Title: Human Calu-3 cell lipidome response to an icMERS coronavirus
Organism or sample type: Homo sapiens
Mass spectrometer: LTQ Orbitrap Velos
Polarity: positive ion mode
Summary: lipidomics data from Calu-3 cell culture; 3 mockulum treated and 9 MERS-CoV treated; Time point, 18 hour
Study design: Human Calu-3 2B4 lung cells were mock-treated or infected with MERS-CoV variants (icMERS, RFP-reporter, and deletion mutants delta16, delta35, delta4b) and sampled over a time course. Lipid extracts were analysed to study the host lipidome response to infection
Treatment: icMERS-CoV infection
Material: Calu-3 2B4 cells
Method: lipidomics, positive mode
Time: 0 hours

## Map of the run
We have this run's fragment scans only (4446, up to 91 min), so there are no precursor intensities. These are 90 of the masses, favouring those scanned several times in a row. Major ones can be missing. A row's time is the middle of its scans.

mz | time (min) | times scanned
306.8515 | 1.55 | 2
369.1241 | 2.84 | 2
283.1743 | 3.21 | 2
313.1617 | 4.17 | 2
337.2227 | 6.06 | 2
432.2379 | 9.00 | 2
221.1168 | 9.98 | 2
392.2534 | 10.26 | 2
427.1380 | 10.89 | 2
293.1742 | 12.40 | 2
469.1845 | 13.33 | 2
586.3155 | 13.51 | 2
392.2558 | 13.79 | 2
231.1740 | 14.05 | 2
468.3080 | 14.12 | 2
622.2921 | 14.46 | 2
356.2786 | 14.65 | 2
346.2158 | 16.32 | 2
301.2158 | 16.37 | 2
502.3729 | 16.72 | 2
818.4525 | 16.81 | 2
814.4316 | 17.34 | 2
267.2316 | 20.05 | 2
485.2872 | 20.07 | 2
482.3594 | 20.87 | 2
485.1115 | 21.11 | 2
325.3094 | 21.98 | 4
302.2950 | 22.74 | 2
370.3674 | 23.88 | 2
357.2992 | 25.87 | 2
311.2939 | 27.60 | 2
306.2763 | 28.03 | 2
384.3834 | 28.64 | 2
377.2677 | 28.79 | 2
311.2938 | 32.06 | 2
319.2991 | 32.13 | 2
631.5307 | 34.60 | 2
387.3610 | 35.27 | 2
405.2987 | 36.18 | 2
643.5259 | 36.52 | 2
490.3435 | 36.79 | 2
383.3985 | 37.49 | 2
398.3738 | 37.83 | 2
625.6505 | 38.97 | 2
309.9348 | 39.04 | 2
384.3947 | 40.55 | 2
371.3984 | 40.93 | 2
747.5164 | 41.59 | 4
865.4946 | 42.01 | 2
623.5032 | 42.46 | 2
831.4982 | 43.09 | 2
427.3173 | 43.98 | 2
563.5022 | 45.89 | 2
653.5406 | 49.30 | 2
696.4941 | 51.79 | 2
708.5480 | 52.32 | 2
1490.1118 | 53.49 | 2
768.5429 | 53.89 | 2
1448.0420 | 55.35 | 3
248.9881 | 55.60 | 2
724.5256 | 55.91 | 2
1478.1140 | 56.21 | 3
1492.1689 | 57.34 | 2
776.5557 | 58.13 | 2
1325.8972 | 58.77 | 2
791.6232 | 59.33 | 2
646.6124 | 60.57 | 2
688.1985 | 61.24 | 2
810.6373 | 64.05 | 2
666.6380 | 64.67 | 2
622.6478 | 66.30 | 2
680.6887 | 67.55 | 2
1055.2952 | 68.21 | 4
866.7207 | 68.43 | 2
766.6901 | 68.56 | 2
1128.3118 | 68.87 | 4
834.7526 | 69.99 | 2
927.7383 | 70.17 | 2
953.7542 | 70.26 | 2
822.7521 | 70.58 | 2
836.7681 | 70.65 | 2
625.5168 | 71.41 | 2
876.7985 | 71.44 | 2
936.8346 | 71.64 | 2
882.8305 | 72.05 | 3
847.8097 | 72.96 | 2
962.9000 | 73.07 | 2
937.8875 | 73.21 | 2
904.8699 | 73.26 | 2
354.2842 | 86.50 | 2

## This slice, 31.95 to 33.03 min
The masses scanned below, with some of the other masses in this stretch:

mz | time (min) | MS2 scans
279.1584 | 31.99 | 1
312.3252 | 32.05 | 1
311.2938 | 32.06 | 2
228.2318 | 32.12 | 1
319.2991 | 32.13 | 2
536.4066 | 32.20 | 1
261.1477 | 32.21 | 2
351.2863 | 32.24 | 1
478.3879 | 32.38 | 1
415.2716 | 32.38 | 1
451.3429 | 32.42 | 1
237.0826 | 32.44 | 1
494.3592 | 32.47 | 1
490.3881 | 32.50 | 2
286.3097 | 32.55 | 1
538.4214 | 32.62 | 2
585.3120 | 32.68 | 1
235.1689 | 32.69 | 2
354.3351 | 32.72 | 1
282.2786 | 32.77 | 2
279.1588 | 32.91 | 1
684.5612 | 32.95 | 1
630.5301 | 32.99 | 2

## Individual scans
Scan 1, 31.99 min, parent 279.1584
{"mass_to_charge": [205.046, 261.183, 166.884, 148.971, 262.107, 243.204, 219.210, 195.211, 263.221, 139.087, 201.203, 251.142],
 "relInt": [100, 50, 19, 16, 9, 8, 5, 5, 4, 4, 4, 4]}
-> Composition C16H23O4+; not identified further. This scan alone may not settle the call. Much of the strong signal is not assigned to this ion.

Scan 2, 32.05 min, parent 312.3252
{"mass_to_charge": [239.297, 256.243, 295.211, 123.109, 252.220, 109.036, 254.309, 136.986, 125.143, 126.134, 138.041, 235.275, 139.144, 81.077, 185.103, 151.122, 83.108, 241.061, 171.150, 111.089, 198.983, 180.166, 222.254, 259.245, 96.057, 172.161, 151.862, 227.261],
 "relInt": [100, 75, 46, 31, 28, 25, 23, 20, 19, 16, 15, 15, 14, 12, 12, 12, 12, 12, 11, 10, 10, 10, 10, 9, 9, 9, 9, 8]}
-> Best ion formula, uncertain: C20H42NO+.

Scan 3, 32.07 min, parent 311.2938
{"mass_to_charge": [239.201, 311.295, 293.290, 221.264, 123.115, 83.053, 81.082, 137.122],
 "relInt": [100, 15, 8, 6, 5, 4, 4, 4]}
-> C20H39O2+; most likely C20H38O2 as [M+H]+. No structure assigned.
Fragment ions: 311.295: precursor; 239.201: C15H27O2+

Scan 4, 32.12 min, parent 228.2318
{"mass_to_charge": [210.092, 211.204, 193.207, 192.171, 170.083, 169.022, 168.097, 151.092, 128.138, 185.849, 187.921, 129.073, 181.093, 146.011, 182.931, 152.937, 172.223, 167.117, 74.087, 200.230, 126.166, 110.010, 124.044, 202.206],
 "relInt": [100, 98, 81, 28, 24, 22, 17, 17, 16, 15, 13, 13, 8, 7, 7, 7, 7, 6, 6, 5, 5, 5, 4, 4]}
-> Composition C14H30NO+; not identified further. This scan alone may not settle the call.

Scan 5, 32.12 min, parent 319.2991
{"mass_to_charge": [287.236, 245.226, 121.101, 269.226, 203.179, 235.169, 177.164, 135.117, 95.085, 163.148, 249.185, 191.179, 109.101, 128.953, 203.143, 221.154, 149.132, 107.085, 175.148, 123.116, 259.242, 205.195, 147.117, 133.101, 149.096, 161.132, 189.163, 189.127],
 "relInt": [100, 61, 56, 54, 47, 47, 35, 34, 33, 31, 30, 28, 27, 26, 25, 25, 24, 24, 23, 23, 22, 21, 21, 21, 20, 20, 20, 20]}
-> Best ion formula, uncertain: C22H39O+.
Fragment ions: 259.242: C19H31+; 245.226: C18H29+; 205.195: C15H25+; 203.179: C15H23+; 191.179: C14H23+; 189.163: C14H21+; 177.164: C13H21+; 175.148: C13H19+; 163.148: C12H19+; 161.132: C12H17+; 149.132: C11H17+; 149.096: C10H13O+; 147.117: C11H15+; 135.117: C10H15+; 133.101: C10H13+; 123.116: C9H15+; 121.101: C9H13+; 109.101: C8H13+; 107.085: C8H11+; 95.085: C7H11+

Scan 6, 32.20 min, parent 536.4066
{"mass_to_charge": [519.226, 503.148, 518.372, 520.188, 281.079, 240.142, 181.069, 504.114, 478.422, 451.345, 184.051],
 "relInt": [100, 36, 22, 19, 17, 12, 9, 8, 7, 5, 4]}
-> Composition C28H59NO6P+; not identified further. This scan alone may not settle the call.

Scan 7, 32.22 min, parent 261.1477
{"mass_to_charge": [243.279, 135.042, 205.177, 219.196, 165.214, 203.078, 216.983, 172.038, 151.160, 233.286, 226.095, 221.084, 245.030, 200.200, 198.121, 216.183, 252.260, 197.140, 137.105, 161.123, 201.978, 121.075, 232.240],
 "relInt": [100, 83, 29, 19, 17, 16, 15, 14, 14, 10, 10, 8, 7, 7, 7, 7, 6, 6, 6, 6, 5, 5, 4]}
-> Best ion formula, uncertain: C16H21O3+. This scan alone may not settle the call. Much of the strong signal is not assigned to this ion.

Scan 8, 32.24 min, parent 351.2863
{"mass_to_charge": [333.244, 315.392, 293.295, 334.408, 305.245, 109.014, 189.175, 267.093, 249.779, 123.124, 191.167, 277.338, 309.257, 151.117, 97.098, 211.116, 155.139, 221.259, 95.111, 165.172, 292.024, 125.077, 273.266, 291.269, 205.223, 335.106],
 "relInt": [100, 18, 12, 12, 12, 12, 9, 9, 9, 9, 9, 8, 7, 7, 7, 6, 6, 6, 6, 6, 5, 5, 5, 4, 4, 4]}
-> Best ion formula, uncertain: C20H40NaO3+. This ion alone may not settle the call.

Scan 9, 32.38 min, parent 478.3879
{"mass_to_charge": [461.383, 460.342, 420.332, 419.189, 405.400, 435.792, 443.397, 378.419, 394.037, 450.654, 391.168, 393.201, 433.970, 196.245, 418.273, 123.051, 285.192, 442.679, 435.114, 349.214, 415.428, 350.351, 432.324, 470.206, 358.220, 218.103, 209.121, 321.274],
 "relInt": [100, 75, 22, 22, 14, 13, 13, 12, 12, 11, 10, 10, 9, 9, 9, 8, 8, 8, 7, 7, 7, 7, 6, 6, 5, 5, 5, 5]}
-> Best ion formula, uncertain: C29H52NO4+.

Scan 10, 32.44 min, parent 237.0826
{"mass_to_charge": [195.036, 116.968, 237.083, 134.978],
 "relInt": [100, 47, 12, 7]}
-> Reads as inorganic or metal-containing ion.

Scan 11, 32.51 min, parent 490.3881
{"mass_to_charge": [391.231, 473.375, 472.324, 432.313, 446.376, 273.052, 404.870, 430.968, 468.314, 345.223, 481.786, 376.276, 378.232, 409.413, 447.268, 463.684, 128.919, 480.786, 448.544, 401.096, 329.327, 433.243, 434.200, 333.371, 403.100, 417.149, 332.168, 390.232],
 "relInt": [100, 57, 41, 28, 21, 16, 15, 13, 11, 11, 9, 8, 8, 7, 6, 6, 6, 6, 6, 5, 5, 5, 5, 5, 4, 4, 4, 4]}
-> Best ion formula, uncertain: C30H52NO4+.

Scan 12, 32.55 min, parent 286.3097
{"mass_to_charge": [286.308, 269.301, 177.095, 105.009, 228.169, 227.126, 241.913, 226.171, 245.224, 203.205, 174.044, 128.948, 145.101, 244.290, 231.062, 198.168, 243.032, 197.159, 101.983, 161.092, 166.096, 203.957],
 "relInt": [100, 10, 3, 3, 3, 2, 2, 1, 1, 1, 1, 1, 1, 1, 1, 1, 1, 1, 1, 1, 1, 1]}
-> Unknown.

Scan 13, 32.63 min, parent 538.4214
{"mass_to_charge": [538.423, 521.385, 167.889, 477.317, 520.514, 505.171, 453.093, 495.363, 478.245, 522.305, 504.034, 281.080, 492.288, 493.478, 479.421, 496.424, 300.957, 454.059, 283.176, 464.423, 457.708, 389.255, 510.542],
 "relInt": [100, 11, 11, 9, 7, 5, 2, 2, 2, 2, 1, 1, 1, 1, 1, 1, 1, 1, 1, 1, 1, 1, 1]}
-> Composition C28H61NO6P+; not identified further. This scan alone may not settle the call.

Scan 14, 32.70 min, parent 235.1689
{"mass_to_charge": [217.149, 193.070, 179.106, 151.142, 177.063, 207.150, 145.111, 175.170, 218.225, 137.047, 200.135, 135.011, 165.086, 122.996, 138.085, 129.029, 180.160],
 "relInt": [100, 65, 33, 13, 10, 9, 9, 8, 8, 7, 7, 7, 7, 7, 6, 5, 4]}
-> Best ion formula, uncertain: C15H23O2+. This scan alone may not settle the call. Much of the strong signal is not assigned to this ion.

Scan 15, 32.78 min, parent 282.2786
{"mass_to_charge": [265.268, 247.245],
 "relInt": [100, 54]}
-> Best ion formula, uncertain: C18H36NO+. Much of the strong signal is not assigned to this ion.

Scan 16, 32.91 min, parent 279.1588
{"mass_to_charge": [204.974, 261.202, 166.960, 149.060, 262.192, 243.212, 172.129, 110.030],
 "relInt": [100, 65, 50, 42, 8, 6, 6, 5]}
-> Composition C16H23O4+; not identified further. This scan alone may not settle the call. Much of the strong signal is not assigned to this ion.

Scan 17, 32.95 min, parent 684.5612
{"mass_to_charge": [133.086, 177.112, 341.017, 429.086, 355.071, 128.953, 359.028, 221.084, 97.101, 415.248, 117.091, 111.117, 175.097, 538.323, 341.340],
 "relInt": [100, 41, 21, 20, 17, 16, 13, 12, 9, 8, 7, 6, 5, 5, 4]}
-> Tentatively CCCCCCCCCCCCCCCCCCOCCOCCOCCOCCOCCOCCOCCOCCOCCO or a related isomer (C36H74O10, [M+NH4]+).
Fragment ions: 341.340: C22H45O2+; 175.097: C8H15O4+; 117.091: C6H13O2+; 111.117: C8H15+; 97.101: C7H13+

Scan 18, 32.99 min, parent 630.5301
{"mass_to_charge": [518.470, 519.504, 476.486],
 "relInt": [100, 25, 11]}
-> Reads as inorganic or metal-containing ion. This scan alone may not settle the call.

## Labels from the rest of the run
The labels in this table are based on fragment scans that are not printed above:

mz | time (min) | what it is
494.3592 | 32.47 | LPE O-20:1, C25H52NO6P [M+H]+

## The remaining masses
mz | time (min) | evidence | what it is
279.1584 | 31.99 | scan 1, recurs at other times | probably C16H23O4+ (the spectrum may be mixed) (perhaps background, or a peak's tail)
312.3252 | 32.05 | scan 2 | tentatively C20H42NO+
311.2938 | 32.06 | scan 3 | probably C20H38O2 [M+H]+
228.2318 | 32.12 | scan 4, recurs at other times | probably C14H30NO+ (perhaps background, or a peak's tail)
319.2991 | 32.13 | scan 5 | tentatively C22H39O+
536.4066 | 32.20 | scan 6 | probably C28H59NO6P+
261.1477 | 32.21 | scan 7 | tentatively C16H21O3+ (the spectrum may be mixed)
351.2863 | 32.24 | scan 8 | tentatively C20H40NaO3+
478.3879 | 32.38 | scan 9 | tentatively C29H52NO4+
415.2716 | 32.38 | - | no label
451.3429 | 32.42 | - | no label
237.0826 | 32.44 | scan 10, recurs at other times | probably an inorganic or metal-containing ion (perhaps background, or a peak's tail)
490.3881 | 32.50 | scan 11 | tentatively C30H52NO4+
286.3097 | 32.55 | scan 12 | no label
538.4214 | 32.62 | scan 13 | probably C28H61NO6P+
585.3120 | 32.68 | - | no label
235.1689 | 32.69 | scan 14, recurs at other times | tentatively C15H23O2+ (the spectrum may be mixed) (perhaps background, or a peak's tail)
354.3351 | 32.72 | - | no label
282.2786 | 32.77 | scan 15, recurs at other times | tentatively C18H36NO+ (the spectrum may be mixed) (perhaps background, or a peak's tail)
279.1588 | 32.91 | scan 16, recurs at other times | probably C16H23O4+ (the spectrum may be mixed) (perhaps background, or a peak's tail)
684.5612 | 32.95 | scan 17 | tentatively CCCCCCCCCCCCCCCCCCOCCOCCOCCOCCOCCOCCOCCOCCOCCO or an isomer, C36H74O10 [M+NH4]+, usually a lab contaminant
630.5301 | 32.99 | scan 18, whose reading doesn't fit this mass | no label